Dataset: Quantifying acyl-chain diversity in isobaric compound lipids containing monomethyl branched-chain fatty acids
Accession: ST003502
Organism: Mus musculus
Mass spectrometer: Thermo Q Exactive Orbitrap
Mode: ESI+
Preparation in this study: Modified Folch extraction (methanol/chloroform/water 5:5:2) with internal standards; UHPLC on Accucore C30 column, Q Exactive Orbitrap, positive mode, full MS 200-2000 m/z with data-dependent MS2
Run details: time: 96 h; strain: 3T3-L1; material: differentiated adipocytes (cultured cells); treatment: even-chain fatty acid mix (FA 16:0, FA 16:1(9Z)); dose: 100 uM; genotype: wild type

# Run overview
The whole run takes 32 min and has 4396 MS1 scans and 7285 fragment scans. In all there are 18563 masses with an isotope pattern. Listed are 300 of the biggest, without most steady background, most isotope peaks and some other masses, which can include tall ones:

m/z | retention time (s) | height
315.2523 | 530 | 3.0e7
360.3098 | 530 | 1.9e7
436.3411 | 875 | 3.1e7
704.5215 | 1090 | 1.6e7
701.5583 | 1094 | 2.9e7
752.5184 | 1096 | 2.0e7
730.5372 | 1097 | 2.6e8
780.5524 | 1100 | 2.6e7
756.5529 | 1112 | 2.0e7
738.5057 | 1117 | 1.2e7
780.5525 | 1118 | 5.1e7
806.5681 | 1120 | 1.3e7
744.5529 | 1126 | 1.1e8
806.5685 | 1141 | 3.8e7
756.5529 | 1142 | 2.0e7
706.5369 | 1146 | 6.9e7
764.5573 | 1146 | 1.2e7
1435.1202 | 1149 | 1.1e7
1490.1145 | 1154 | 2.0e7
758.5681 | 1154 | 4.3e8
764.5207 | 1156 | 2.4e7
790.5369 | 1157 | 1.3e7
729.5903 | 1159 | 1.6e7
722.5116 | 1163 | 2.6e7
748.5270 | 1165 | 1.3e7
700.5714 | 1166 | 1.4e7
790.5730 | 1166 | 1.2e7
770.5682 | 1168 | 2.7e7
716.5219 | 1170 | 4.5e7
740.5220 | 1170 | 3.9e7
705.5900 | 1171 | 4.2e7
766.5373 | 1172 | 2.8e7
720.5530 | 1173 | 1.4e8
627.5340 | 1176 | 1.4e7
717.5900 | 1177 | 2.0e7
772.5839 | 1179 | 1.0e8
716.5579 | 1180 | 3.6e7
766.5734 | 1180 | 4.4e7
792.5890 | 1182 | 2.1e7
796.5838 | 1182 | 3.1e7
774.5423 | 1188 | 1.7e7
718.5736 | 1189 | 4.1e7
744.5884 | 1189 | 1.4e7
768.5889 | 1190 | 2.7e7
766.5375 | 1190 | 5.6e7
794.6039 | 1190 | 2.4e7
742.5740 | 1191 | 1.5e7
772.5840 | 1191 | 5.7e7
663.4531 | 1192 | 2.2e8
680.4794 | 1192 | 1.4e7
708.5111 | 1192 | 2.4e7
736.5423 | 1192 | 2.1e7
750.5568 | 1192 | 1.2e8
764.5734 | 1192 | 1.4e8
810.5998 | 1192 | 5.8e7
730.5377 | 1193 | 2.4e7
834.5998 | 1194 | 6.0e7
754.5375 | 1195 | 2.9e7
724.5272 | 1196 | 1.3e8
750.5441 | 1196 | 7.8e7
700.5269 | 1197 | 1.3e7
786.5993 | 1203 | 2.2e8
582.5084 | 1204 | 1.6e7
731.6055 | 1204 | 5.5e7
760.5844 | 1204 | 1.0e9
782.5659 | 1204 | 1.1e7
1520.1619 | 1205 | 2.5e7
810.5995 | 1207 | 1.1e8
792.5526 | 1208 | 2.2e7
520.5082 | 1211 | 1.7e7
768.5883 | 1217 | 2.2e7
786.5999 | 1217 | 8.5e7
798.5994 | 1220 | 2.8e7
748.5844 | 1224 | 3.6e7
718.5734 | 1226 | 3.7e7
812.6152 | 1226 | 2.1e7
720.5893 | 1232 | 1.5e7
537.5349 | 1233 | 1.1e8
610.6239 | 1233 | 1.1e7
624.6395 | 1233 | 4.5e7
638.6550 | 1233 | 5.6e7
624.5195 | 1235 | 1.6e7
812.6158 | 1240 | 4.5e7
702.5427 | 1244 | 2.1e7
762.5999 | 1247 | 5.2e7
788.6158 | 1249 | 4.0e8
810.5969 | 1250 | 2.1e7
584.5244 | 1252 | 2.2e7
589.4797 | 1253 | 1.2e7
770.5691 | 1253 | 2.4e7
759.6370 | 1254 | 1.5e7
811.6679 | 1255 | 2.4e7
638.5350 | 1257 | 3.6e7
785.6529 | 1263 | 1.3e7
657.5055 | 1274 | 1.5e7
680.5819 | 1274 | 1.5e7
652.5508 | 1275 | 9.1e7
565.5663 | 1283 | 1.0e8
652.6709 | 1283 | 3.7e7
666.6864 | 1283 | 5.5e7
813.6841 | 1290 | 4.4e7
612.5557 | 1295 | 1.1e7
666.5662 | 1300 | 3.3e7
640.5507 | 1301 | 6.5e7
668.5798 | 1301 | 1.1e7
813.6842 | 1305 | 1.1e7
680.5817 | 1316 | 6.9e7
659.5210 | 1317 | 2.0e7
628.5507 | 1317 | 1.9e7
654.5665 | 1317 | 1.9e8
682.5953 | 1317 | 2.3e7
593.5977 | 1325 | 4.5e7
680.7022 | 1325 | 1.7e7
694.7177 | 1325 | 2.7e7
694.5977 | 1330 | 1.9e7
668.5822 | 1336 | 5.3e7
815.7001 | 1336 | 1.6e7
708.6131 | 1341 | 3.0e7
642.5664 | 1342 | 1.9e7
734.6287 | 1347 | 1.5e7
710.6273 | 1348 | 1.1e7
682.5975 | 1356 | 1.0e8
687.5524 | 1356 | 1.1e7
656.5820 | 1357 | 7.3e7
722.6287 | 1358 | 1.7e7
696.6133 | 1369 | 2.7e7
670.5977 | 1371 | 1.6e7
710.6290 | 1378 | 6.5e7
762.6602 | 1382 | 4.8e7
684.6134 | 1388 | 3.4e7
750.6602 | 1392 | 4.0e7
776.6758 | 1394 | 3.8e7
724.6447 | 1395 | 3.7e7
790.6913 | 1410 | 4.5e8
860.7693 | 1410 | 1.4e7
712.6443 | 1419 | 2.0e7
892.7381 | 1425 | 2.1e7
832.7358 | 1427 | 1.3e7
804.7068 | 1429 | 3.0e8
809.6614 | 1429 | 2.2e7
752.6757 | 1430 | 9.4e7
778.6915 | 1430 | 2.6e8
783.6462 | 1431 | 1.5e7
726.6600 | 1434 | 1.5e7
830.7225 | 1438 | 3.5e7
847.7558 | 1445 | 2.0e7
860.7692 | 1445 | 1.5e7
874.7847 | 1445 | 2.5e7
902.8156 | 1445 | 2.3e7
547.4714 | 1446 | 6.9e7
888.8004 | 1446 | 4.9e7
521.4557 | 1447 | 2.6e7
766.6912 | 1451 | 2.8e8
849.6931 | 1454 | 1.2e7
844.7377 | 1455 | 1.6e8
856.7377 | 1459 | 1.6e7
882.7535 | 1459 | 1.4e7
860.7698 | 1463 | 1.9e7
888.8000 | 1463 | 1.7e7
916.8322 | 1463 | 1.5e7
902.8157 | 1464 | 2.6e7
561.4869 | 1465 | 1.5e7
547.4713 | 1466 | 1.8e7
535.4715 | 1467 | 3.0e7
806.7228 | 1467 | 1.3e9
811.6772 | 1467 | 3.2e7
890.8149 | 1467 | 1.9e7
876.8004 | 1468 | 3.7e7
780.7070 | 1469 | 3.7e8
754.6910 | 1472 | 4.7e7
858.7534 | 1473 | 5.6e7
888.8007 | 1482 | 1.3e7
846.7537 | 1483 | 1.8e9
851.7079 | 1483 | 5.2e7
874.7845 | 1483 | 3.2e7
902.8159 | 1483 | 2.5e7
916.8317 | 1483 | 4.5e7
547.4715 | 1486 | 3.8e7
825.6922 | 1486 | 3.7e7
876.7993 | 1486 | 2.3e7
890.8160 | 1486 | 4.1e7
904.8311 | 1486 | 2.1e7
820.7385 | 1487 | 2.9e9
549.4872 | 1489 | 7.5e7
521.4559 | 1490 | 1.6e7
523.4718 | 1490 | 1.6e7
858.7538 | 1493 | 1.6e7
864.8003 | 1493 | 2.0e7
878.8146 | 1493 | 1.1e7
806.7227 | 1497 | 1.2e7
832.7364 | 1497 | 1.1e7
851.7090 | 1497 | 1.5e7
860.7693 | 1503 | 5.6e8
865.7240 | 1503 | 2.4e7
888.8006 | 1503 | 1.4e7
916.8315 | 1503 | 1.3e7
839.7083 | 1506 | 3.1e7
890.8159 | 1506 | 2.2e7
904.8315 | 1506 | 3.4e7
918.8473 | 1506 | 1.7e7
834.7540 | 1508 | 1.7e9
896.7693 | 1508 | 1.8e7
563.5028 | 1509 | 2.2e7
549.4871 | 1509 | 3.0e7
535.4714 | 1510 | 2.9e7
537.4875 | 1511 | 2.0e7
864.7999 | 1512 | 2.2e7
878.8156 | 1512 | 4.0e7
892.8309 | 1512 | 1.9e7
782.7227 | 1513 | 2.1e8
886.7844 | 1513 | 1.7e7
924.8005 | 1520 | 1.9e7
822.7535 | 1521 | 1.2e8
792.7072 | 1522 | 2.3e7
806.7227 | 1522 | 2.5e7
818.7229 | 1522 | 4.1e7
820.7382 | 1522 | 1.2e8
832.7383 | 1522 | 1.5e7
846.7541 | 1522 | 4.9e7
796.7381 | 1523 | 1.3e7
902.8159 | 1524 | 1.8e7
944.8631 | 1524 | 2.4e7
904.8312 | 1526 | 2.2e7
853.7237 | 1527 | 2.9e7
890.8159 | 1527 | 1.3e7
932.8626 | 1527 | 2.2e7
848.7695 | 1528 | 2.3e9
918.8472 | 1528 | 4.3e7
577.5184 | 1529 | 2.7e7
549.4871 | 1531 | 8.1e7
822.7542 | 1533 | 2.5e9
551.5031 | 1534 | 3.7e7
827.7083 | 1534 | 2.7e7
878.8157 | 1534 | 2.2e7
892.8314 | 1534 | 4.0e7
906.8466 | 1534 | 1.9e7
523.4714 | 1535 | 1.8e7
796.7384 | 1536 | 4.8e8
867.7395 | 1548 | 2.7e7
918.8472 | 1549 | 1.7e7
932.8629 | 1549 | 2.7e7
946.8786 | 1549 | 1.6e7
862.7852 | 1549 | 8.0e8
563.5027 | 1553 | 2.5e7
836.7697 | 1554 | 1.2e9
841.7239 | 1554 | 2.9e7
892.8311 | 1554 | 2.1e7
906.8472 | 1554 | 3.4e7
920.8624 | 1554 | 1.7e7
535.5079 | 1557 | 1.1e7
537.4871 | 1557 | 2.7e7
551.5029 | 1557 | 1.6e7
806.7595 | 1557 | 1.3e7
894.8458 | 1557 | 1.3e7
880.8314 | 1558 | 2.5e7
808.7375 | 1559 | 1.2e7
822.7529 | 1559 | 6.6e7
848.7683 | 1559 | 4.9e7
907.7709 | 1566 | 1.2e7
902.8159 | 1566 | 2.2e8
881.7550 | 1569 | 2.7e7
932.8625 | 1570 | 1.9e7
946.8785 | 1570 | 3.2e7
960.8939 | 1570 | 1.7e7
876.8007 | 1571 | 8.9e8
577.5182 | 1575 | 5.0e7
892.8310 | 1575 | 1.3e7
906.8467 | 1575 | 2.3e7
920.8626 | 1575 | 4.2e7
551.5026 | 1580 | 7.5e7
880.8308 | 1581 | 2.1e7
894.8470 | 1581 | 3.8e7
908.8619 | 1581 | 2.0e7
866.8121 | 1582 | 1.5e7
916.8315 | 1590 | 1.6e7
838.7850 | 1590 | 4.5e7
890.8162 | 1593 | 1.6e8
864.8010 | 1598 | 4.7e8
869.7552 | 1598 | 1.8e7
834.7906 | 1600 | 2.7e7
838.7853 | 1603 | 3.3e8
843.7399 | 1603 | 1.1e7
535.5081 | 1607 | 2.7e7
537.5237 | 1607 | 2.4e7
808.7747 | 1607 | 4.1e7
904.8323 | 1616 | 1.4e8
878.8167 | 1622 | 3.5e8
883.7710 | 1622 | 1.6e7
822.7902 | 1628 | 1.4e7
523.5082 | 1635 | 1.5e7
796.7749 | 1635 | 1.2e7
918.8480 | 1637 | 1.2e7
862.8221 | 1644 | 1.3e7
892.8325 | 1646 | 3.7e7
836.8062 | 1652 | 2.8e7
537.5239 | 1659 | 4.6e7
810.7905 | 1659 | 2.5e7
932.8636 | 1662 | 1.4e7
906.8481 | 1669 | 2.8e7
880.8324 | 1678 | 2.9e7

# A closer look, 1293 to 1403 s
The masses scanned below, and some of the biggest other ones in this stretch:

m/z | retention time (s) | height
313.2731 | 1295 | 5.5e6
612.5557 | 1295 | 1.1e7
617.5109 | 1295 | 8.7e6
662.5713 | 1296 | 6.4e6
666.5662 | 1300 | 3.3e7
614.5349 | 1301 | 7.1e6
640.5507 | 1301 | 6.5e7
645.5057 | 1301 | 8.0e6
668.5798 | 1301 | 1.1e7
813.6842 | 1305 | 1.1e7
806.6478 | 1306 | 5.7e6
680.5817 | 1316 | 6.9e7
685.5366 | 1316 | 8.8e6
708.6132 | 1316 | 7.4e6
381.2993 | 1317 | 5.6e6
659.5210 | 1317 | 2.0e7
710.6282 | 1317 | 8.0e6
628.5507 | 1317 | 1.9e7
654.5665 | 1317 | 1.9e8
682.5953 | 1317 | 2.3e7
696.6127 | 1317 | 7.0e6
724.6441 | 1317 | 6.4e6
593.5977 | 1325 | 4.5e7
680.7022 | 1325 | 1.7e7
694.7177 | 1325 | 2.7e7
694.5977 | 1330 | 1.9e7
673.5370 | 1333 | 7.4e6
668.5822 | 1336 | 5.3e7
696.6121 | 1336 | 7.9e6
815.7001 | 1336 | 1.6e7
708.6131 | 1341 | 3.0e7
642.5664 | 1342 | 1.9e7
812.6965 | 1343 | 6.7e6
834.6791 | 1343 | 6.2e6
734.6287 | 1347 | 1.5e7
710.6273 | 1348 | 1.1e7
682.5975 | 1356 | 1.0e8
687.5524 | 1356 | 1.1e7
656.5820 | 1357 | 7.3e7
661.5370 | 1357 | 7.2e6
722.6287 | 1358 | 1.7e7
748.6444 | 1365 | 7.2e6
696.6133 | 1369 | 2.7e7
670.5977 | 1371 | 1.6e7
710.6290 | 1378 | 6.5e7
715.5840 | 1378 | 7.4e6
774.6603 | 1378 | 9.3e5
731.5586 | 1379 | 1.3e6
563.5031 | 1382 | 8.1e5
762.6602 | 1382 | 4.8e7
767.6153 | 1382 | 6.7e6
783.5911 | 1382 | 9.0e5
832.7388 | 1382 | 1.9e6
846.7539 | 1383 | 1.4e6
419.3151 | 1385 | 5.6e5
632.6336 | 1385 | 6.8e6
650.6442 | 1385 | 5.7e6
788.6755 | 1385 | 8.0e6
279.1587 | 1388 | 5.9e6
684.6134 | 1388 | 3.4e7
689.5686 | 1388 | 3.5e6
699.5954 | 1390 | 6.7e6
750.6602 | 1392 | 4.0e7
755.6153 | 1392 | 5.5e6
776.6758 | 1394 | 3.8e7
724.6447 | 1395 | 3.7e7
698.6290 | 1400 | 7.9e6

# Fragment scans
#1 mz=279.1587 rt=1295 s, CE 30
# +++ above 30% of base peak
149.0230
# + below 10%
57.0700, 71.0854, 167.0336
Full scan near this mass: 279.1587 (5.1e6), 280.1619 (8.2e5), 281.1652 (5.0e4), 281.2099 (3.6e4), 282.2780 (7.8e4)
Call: [M+H]+ of C16H22O4; best candidate, uncertain: MEHP, CCCCC(CC)COC(=O)c1ccccc1C(=O)O. (p = 0.66). Class: Benzene and substituted derivatives.
Fragment ions:
57.0700 = C4H9+
71.0854 = C5H11+
149.0230 = C8H5O3+ (loss of C8H18O)
Ranked candidates for C16H22O4 [M+H]+:
MEHP, CCCCC(CC)COC(=O)c1ccccc1C(=O)O (66%)
Octyl hydrogen phthalate, CCCCCCCCOC(=O)c1ccccc1C(=O)O (4%)
something else (30%)

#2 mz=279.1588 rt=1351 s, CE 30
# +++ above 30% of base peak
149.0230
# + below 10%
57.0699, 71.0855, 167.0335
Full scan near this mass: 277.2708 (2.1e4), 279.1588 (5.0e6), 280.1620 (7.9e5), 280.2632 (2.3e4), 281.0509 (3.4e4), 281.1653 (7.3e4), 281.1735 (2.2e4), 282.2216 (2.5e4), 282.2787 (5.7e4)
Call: [M+H]+ of C16H22O4; best candidate, uncertain: MEHP, CCCCC(CC)COC(=O)c1ccccc1C(=O)O. (p = 0.66). Class: Benzene and substituted derivatives.
Fragment ions:
57.0699 = C4H9+
71.0855 = C5H11+
149.0230 = C8H5O3+ (loss of C8H18O)
Ranked candidates for C16H22O4 [M+H]+:
MEHP, CCCCC(CC)COC(=O)c1ccccc1C(=O)O (66%)
Octyl hydrogen phthalate, CCCCCCCCOC(=O)c1ccccc1C(=O)O (4%)
something else (30%)

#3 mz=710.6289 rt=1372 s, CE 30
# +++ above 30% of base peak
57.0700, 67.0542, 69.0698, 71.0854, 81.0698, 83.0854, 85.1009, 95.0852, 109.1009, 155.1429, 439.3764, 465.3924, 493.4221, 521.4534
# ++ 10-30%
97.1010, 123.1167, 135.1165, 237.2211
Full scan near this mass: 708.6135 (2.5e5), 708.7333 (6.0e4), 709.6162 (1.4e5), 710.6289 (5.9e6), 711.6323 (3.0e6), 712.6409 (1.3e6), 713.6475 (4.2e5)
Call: Lipid: TG 40:1 (C43H80O6, [M+NH4]+).
Fragment ions:
57.0700 = C4H9+
67.0542 = C5H7+
69.0698 = C5H9+
71.0854 = C5H11+
81.0698 = C6H9+
83.0854 = C6H11+
85.1009 = C6H13+
95.0852 = C7H11+
97.1010 = C7H13+
109.1009 = C8H13+
123.1167 = C9H15+
135.1165 = C10H15+
155.1429 = C10H19O+
237.2211 = C16H29O+
439.3764 = C27H51O4+
465.3924 = C29H53O4+
493.4221 = C31H57O4+
521.4534 = C33H61O4+ (loss of C10H23NO2)

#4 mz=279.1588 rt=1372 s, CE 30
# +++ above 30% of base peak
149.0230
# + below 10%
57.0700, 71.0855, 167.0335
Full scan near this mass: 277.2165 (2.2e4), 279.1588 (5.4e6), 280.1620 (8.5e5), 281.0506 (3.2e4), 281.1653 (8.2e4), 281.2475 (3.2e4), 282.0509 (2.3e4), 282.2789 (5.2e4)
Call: [M+H]+ of C16H22O4; best candidate, uncertain: MEHP, CCCCC(CC)COC(=O)c1ccccc1C(=O)O. (p = 0.66). Class: Benzene and substituted derivatives.
Fragment ions:
57.0700 = C4H9+
71.0855 = C5H11+
149.0230 = C8H5O3+ (loss of C8H18O)
Ranked candidates for C16H22O4 [M+H]+:
MEHP, CCCCC(CC)COC(=O)c1ccccc1C(=O)O (66%)
Octyl hydrogen phthalate, CCCCCCCCOC(=O)c1ccccc1C(=O)O (4%)
something else (30%)

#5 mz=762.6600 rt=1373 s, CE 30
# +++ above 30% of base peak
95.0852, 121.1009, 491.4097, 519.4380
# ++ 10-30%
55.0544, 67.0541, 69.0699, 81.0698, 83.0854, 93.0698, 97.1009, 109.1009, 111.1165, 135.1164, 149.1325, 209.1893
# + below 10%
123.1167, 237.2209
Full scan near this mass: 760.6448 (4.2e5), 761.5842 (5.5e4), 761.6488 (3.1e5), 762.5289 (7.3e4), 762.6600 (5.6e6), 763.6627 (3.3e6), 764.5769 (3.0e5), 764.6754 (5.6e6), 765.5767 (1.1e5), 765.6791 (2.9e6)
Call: triacylglycerol; TG 44:3; C47H84O6; [M+NH4]+.
Fragment ions:
55.0544 = C4H7+
67.0541 = C5H7+
69.0699 = C5H9+
81.0698 = C6H9+
83.0854 = C6H11+
93.0698 = C7H9+
95.0852 = C7H11+
97.1009 = C7H13+
109.1009 = C8H13+
111.1165 = C8H15+
121.1009 = C9H13+
123.1167 = C9H15+
135.1164 = C10H15+
149.1325 = C11H17+
209.1893 = C14H25O+
237.2209 = C16H29O+
491.4097 = C31H55O4+
519.4380 = C33H59O4+

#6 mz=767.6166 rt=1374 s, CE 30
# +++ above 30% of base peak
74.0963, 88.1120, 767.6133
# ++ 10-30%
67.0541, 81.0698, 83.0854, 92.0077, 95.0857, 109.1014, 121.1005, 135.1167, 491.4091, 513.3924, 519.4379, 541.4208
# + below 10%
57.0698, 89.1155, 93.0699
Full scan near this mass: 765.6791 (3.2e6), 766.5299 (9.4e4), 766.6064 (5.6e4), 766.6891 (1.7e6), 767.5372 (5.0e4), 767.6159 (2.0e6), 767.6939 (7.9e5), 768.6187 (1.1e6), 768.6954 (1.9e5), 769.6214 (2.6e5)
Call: Appears at about the same time as scan 5, and the two masses fit one molecule, C47H84O6, as [M+NH4]+ there and [M+Na]+ here. So this ion is probably C47H84NaO6+.
Fragment ions:
57.0698 = C4H9+
67.0541 = C5H7+
81.0698 = C6H9+
83.0854 = C6H11+
93.0699 = C7H9+
95.0857 = C7H11+
109.1014 = C8H13+
121.1005 = C9H13+
135.1167 = C10H15+
491.4091 = C31H55O4+
513.3924 = C33H53O4+
541.4208 = C33H58NaO4+
767.6133 = precursor

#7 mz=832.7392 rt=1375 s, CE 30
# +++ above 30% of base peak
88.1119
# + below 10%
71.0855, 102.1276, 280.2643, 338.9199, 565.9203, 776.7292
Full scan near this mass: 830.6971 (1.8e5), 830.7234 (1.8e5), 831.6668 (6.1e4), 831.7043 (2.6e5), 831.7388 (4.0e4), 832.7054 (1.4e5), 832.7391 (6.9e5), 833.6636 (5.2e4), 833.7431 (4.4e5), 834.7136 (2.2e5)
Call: Tentative composition C52H98NO6+. A better scan would help confirm this. (p = 0.84).
Fragment ions:
71.0855 = C5H11+
88.1119 = C5H14N+

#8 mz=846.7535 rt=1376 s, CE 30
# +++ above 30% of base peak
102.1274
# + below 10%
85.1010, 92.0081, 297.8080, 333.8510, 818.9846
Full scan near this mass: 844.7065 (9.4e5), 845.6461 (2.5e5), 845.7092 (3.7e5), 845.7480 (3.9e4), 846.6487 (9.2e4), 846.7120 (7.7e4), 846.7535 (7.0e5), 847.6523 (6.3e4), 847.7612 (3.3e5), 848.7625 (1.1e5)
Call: Tentative composition C53H100NO6+. A better scan would help confirm this. (p = 0.86).
Fragment ions:
85.1010 = C6H13+

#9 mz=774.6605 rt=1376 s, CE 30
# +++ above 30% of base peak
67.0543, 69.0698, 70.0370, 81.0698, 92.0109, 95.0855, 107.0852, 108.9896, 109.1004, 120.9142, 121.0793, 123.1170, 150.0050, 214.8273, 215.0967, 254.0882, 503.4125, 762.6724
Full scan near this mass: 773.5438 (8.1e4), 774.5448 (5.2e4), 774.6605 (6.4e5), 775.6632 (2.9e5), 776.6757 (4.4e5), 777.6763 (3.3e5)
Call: Tentative composition C48H88NO6+.
Fragment ions:
67.0543 = C5H7+
69.0698 = C5H9+
81.0698 = C6H9+
95.0855 = C7H11+
107.0852 = C8H11+
109.1004 = C8H13+
123.1170 = C9H15+

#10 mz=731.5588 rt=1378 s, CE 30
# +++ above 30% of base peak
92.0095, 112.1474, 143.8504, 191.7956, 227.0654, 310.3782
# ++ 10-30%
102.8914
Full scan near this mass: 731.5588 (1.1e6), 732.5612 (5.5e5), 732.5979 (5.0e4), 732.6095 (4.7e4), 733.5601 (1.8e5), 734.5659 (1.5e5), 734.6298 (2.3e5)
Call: Appears at about the same time as scan 3, and the two masses fit one molecule, C43H80O6, as [M+NH4]+ there and [M+K]+ here. So this ion is probably C43H80KO6+.

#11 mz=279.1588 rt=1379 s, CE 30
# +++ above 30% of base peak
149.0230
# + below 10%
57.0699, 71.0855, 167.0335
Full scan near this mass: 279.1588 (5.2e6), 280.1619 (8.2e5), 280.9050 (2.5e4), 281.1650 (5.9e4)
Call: [M+H]+ of C16H22O4; best candidate, uncertain: MEHP, CCCCC(CC)COC(=O)c1ccccc1C(=O)O. (p = 0.67). Class: Benzene and substituted derivatives.
Fragment ions:
57.0699 = C4H9+
71.0855 = C5H11+
149.0230 = C8H5O3+ (loss of C8H18O)
167.0335 = C8H7O4+ (loss of C8H16)
Ranked candidates for C16H22O4 [M+H]+:
MEHP, CCCCC(CC)COC(=O)c1ccccc1C(=O)O (67%)
Octyl hydrogen phthalate, CCCCCCCCOC(=O)c1ccccc1C(=O)O (4%)
something else (29%)

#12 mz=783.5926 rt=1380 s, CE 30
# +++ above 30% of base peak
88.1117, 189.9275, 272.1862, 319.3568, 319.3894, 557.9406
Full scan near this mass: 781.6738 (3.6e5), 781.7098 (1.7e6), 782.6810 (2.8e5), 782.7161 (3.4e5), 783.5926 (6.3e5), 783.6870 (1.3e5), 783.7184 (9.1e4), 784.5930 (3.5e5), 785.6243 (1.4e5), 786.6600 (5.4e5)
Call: Appears at about the same time as scan 5, and the two masses fit one molecule, C47H84O6, as [M+NH4]+ there and [M+K]+ here. The ion is then C47H84KO6+.

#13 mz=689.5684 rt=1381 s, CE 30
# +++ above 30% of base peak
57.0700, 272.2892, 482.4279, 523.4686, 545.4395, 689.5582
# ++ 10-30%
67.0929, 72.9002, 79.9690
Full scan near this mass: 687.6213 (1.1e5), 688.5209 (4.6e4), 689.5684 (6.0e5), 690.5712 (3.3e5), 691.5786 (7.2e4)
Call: Tentative composition C41H78NaO6+. A better scan would help confirm this.

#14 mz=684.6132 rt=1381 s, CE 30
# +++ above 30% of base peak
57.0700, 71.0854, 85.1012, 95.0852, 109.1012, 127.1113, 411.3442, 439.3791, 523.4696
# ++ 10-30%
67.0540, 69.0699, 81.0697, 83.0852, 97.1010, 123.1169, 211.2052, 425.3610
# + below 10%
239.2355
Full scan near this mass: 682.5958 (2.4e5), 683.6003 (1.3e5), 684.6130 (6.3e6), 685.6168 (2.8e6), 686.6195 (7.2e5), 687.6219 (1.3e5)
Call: Level 3: TG 38:0 | C41H78O6 | [M+NH4]+. Only the total of carbons and double bonds is known.
Fragment ions:
57.0700 = C4H9+
67.0540 = C5H7+
69.0699 = C5H9+
71.0854 = C5H11+
81.0697 = C6H9+
83.0852 = C6H11+
85.1012 = C6H13+
95.0852 = C7H11+
97.1010 = C7H13+
109.1012 = C8H13+
123.1169 = C9H15+
127.1113 = C8H15O+
211.2052 = C14H27O+
239.2355 = C16H31O+
425.3610 = C26H49O4+
523.4696 = C33H63O4+ (loss of C8H19NO2)

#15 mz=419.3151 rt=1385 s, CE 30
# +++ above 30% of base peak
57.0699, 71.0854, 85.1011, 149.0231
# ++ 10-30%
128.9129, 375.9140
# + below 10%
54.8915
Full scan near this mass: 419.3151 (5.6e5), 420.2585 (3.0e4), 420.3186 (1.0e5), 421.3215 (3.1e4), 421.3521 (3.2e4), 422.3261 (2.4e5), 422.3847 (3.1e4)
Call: The ion is C26H43O4+. (p = 1.00). Class: Benzene and substituted derivatives.
Fragment ions:
57.0699 = C4H9+
71.0854 = C5H11+
85.1011 = C6H13+
149.0231 = C8H5O3+

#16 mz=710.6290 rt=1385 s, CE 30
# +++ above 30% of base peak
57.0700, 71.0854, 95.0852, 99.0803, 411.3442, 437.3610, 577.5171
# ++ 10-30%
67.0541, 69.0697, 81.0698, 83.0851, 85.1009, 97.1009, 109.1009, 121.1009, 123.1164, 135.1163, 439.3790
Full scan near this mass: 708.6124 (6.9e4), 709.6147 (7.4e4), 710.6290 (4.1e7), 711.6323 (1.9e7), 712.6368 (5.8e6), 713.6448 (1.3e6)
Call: Level 3: TG 40:1 | C43H80O6 | [M+NH4]+.
Fragment ions:
57.0700 = C4H9+
67.0541 = C5H7+
69.0697 = C5H9+
71.0854 = C5H11+
81.0698 = C6H9+
83.0851 = C6H11+
85.1009 = C6H13+
95.0852 = C7H11+
97.1009 = C7H13+
99.0803 = C6H11O+
109.1009 = C8H13+
121.1009 = C9H13+
123.1164 = C9H15+
135.1163 = C10H15+
437.3610 = C27H49O4+
577.5171 = C37H69O4+ (loss of C6H15NO2)

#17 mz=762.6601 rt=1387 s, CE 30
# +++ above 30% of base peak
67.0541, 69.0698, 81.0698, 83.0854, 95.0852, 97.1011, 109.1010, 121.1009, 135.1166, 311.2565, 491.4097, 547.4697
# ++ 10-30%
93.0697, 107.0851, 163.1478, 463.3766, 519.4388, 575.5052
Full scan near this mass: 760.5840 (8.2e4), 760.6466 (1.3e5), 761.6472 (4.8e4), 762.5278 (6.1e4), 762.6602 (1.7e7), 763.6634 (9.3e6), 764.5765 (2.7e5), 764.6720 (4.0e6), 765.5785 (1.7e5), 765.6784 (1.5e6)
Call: [M+NH4]+ of TG 44:3, C47H84O6 (rule-based lipid annotation). Sum composition; the individual chains are not resolved.
Fragment ions:
67.0541 = C5H7+
69.0698 = C5H9+
81.0698 = C6H9+
83.0854 = C6H11+
93.0697 = C7H9+
95.0852 = C7H11+
97.1011 = C7H13+
107.0851 = C8H11+
109.1010 = C8H13+
121.1009 = C9H13+
135.1166 = C10H15+
163.1478 = C12H19+
311.2565 = C19H35O3+
463.3766 = C29H51O4+
491.4097 = C31H55O4+
519.4388 = C33H59O4+
547.4697 = C35H63O4+

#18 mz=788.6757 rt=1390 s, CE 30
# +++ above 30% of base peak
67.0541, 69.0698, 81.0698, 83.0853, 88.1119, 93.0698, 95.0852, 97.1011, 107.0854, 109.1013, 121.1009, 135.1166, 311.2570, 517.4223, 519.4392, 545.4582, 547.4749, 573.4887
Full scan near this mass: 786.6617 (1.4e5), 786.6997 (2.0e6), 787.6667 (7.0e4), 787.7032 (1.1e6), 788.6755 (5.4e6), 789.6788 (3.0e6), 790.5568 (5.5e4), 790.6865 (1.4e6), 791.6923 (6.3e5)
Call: The ion is C49H90NO6+. (p = 0.97). Class: Glycerolipids.
Fragment ions:
67.0541 = C5H7+
69.0698 = C5H9+
81.0698 = C6H9+
83.0853 = C6H11+
93.0698 = C7H9+
95.0852 = C7H11+
97.1011 = C7H13+
107.0854 = C8H11+
109.1013 = C8H13+
121.1009 = C9H13+
135.1166 = C10H15+
311.2570 = C19H35O3+
517.4223 = C33H57O4+
519.4392 = C33H59O4+

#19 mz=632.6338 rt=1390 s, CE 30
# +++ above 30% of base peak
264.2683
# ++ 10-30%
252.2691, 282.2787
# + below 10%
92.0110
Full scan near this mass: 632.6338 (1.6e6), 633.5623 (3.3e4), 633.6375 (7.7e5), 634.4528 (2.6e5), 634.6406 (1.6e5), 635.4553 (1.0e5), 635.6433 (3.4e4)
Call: The fragments point to ceramide: Cer 18:1;O2/24:0, C42H83NO3, [M+H-H2O]+.
Fragment ions:
264.2683 = C18H34N+
282.2787 = C18H36NO+

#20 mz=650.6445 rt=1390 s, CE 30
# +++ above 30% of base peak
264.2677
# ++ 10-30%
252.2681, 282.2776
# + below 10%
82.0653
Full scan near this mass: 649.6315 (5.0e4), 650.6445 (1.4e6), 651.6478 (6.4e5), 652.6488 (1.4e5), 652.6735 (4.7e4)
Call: [M+H]+ of Cer 18:1;O2/24:0, C42H83NO3 (rule-based lipid annotation).
Fragment ions:
252.2681 = C17H34N+
264.2677 = C18H34N+
282.2776 = C18H36NO+

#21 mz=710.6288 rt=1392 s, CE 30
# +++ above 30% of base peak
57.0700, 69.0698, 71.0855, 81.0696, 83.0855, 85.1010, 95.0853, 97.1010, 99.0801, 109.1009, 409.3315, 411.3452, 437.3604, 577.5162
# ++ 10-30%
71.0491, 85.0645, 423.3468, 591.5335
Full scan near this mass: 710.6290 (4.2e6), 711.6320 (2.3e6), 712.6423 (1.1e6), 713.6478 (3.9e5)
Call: triacylglycerol; TG 40:1; C43H80O6; [M+NH4]+.
Fragment ions:
57.0700 = C4H9+
69.0698 = C5H9+
71.0491 = C4H7O+
71.0855 = C5H11+
81.0696 = C6H9+
83.0855 = C6H11+
85.0645 = C5H9O+
85.1010 = C6H13+
95.0853 = C7H11+
97.1010 = C7H13+
99.0801 = C6H11O+
109.1009 = C8H13+
409.3315 = C25H45O4+
411.3452 = C25H47O4+
423.3468 = C26H47O4+
437.3604 = C27H49O4+
577.5162 = C37H69O4+ (loss of C6H15NO2)
591.5335 = C38H71O4+ (loss of C5H13NO2)

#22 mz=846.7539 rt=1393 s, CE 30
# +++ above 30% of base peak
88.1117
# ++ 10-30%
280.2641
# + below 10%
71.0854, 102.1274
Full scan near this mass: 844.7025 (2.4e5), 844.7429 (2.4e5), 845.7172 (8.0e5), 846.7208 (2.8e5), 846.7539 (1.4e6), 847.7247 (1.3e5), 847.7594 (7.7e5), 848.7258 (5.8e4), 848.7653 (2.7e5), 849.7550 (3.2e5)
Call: Tentative composition C53H100NO6+. (p = 0.84).
Fragment ions:
71.0854 = C5H11+

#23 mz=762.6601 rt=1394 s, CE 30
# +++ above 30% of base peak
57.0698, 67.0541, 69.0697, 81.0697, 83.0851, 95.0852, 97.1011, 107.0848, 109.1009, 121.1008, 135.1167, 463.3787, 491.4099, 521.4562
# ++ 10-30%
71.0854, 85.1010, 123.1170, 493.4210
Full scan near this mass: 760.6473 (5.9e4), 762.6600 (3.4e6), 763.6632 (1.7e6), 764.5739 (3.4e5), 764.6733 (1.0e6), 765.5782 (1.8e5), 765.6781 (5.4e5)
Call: [M+NH4]+ of TG 44:3, C47H84O6 (rule-based lipid annotation).
Fragment ions:
57.0698 = C4H9+
67.0541 = C5H7+
69.0697 = C5H9+
71.0854 = C5H11+
81.0697 = C6H9+
83.0851 = C6H11+
85.1010 = C6H13+
95.0852 = C7H11+
97.1011 = C7H13+
107.0848 = C8H11+
109.1009 = C8H13+
121.1008 = C9H13+
123.1170 = C9H15+
135.1167 = C10H15+
491.4099 = C31H55O4+
521.4562 = C33H61O4+

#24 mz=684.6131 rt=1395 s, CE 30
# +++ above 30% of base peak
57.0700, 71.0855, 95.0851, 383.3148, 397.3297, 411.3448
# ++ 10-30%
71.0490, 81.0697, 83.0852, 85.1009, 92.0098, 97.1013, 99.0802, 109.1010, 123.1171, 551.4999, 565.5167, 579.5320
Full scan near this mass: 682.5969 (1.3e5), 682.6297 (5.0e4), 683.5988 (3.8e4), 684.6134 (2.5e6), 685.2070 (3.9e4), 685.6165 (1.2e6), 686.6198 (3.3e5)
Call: Lipid: TG 38:0 (C41H78O6, [M+NH4]+).
Fragment ions:
57.0700 = C4H9+
71.0490 = C4H7O+
71.0855 = C5H11+
81.0697 = C6H9+
83.0852 = C6H11+
85.1009 = C6H13+
95.0851 = C7H11+
97.1013 = C7H13+
99.0802 = C6H11O+
109.1010 = C8H13+
123.1171 = C9H15+
383.3148 = C23H43O4+
397.3297 = C24H45O4+
411.3448 = C25H47O4+
565.5167 = C36H69O4+ (loss of C5H13NO2)
579.5320 = C37H71O4+ (loss of C4H11NO2)

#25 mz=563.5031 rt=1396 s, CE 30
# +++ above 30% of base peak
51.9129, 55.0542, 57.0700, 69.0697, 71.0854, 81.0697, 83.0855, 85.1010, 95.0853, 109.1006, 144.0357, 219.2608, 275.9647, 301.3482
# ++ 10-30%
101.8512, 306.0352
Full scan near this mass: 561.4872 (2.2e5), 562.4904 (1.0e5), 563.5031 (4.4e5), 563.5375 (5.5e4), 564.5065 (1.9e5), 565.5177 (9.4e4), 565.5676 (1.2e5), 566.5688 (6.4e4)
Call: C36H67O4+; most likely C36H68O5 as [M+H-H2O]+. No structure assigned. (p = 0.81).
Fragment ions:
55.0542 = C4H7+
57.0700 = C4H9+
69.0697 = C5H9+
71.0854 = C5H11+
81.0697 = C6H9+
83.0855 = C6H11+
85.1010 = C6H13+
95.0853 = C7H11+
109.1006 = C8H13+

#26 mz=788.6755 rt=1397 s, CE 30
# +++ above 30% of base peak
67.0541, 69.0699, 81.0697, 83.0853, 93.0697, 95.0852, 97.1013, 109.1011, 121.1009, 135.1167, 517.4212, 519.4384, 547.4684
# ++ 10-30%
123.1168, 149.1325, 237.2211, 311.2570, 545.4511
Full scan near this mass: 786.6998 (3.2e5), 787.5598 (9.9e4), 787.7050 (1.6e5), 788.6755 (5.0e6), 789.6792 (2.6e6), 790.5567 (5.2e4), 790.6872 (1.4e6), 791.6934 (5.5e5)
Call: The ion is C49H90NO6+. (p = 0.99). Class: Glycerolipids.
Fragment ions:
67.0541 = C5H7+
69.0699 = C5H9+
81.0697 = C6H9+
83.0853 = C6H11+
93.0697 = C7H9+
95.0852 = C7H11+
97.1013 = C7H13+
109.1011 = C8H13+
121.1009 = C9H13+
123.1168 = C9H15+
135.1167 = C10H15+
149.1325 = C11H17+
237.2211 = C16H29O+
311.2570 = C19H35O3+
519.4384 = C33H59O4+

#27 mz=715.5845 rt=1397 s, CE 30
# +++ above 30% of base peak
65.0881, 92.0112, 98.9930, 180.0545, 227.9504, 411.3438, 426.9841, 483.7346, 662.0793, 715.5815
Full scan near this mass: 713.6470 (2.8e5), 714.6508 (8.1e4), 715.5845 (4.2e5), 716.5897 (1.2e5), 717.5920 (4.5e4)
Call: This mass peaks at the same time as that of scan 3, and together they fit one molecule, C43H80O6, as [M+NH4]+ there and [M+Na]+ here. That would make the ion C43H80NaO6+.

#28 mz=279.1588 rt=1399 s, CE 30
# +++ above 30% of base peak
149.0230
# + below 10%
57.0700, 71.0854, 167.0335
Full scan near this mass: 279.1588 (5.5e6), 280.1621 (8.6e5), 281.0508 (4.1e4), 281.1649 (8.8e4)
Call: [M+H]+ of C16H22O4; best candidate, uncertain: MEHP, CCCCC(CC)COC(=O)c1ccccc1C(=O)O. (p = 0.66). Class: Benzene and substituted derivatives.
Fragment ions:
57.0700 = C4H9+
71.0854 = C5H11+
149.0230 = C8H5O3+ (loss of C8H18O)
Ranked candidates for C16H22O4 [M+H]+:
MEHP, CCCCC(CC)COC(=O)c1ccccc1C(=O)O (66%)
Octyl hydrogen phthalate, CCCCCCCCOC(=O)c1ccccc1C(=O)O (4%)
something else (30%)

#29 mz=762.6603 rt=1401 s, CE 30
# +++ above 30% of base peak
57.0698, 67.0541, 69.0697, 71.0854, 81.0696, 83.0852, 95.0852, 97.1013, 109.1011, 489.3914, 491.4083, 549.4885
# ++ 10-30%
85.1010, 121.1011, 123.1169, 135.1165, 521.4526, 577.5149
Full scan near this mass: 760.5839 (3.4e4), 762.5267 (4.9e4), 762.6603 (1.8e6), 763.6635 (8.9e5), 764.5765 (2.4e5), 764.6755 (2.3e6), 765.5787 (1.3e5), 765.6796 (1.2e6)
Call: Lipid: TG 44:3 (C47H84O6, [M+NH4]+).
Fragment ions:
57.0698 = C4H9+
67.0541 = C5H7+
69.0697 = C5H9+
71.0854 = C5H11+
81.0696 = C6H9+
83.0852 = C6H11+
85.1010 = C6H13+
95.0852 = C7H11+
97.1013 = C7H13+
109.1011 = C8H13+
121.1011 = C9H13+
123.1169 = C9H15+
135.1165 = C10H15+
489.3914 = C31H53O4+
491.4083 = C31H55O4+

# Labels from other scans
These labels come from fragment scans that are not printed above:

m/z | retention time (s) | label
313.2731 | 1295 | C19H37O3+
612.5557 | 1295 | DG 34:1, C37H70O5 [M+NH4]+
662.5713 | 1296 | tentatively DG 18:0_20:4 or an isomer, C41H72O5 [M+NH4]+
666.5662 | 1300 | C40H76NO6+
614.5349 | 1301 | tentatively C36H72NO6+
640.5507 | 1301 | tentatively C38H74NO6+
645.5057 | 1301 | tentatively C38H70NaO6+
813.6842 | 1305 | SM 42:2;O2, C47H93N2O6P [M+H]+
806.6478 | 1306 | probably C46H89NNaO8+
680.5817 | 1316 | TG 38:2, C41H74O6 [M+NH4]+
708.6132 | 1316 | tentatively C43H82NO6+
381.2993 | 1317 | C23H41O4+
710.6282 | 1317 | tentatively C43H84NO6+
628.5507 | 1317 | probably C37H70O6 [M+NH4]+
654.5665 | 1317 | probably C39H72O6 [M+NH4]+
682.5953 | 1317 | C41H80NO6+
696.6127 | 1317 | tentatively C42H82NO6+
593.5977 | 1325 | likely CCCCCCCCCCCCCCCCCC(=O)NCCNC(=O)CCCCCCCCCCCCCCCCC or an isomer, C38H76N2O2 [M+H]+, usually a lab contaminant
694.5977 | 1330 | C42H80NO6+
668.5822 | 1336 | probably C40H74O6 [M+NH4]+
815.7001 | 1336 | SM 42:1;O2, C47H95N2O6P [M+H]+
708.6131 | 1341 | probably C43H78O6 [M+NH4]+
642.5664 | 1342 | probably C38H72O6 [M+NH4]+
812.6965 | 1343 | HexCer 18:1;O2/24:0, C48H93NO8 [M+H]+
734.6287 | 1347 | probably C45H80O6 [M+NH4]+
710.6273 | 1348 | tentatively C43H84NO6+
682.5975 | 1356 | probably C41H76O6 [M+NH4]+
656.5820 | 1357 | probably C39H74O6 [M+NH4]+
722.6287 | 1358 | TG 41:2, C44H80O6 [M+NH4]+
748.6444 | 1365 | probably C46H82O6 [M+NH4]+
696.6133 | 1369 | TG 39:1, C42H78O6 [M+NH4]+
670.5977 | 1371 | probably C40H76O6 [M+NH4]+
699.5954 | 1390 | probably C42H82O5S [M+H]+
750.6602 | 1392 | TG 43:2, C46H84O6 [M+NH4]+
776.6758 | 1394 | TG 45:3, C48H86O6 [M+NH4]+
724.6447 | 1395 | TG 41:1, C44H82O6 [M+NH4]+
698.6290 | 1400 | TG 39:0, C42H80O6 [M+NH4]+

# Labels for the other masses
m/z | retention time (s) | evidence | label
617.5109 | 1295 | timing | probably [M+Na]+ of the molecule that gives 612.5557 (DG 34:1)
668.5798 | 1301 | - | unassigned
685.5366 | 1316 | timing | probably [M+Na]+ of the molecule that gives 680.5817 (TG 38:2)
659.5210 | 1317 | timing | probably [M+Na]+ of the molecule that gives 654.5665 (C39H72O6)
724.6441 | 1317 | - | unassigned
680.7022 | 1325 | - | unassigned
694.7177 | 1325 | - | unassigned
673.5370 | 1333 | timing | probably [M+Na]+ of the molecule that gives 668.5822 (C40H74O6)
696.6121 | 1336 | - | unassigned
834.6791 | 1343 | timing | probably [M+Na]+ of the molecule that gives 812.6965 (HexCer 18:1;O2/24:0)
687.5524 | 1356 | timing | probably [M+Na]+ of the molecule that gives 682.5975 (C41H76O6)
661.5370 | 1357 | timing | probably [M+Na]+ of the molecule that gives 656.5820 (C39H74O6)
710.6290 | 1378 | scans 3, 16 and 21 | TG 40:1, C43H80O6 [M+NH4]+
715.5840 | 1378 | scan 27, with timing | probably [M+Na]+ of the molecule that gives 710.6290 (TG 40:1)
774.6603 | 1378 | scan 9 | tentatively C48H88NO6+
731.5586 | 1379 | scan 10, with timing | probably [M+K]+ of the molecule that gives 710.6290 (TG 40:1)
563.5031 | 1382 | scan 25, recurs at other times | probably C36H68O5 [M+H-H2O]+ (perhaps background, or a peak's tail)
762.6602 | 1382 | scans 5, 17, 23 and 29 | TG 44:3, C47H84O6 [M+NH4]+
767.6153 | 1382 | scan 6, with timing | probably [M+Na]+ of the molecule that gives 762.6602 (TG 44:3)
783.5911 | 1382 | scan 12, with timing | probably [M+K]+ of the molecule that gives 762.6602 (TG 44:3)
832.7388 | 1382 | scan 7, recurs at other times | tentatively C52H98NO6+ (perhaps background, or a peak's tail)
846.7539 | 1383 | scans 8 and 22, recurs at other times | tentatively C53H100NO6+ (perhaps background, or a peak's tail)
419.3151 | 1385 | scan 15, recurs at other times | C26H43O4+ (perhaps background, or a peak's tail)
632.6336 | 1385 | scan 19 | Cer 18:1;O2/24:0, C42H83NO3 [M+H-H2O]+
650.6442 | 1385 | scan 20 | Cer 18:1;O2/24:0, C42H83NO3 [M+H]+
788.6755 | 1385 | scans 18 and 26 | C49H90NO6+
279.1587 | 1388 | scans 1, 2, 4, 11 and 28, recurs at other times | tentatively MEHP, C16H22O4 [M+H]+, usually a lab contaminant (perhaps background, or a peak's tail)
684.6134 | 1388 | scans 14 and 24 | TG 38:0, C41H78O6 [M+NH4]+
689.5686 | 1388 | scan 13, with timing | probably [M+Na]+ of the molecule that gives 684.6134 (TG 38:0)
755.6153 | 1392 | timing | probably [M+Na]+ of the molecule that gives 750.6602 (TG 43:2)

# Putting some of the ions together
- At 1295 s, 2 masses probably come from one molecule, DG 34:1 (C37H70O5): 612.5557 [M+NH4]+ and 617.5109 [M+Na]+.
- At 1316 s, 2 masses probably come from one molecule, TG 38:2 (C41H74O6): 680.5817 [M+NH4]+ and 685.5366 [M+Na]+.
- At 1317 s, 2 masses probably come from one molecule, C39H72O6: 654.5665 [M+NH4]+ and 659.5210 [M+Na]+.
- At 1336 s, 2 masses probably come from one molecule, C40H74O6: 668.5822 [M+NH4]+ and 673.5370 [M+Na]+.
- At 1343 s, 2 masses probably come from one molecule, HexCer 18:1;O2/24:0 (C48H93NO8): 812.6965 [M+H]+ and 834.6791 [M+Na]+.
- At 1356 s, 2 masses probably come from one molecule, C41H76O6: 682.5975 [M+NH4]+ and 687.5524 [M+Na]+.
- At 1357 s, 2 masses probably come from one molecule, C39H74O6: 656.5820 [M+NH4]+ and 661.5370 [M+Na]+.
- At 1378 s, 3 masses probably come from one molecule, TG 40:1 (C43H80O6): 710.6290 [M+NH4]+, 715.5840 [M+Na]+ and 731.5586 [M+K]+.
- At 1382 s, 3 masses probably come from one molecule, TG 44:3 (C47H84O6): 762.6602 [M+NH4]+, 767.6153 [M+Na]+ and 783.5911 [M+K]+.
- At 1388 s, 2 masses probably come from one molecule, TG 38:0 (C41H78O6): 684.6134 [M+NH4]+ and 689.5686 [M+Na]+.
- At 1392 s, 2 masses probably come from one molecule, TG 43:2 (C46H84O6): 750.6602 [M+NH4]+ and 755.6153 [M+Na]+.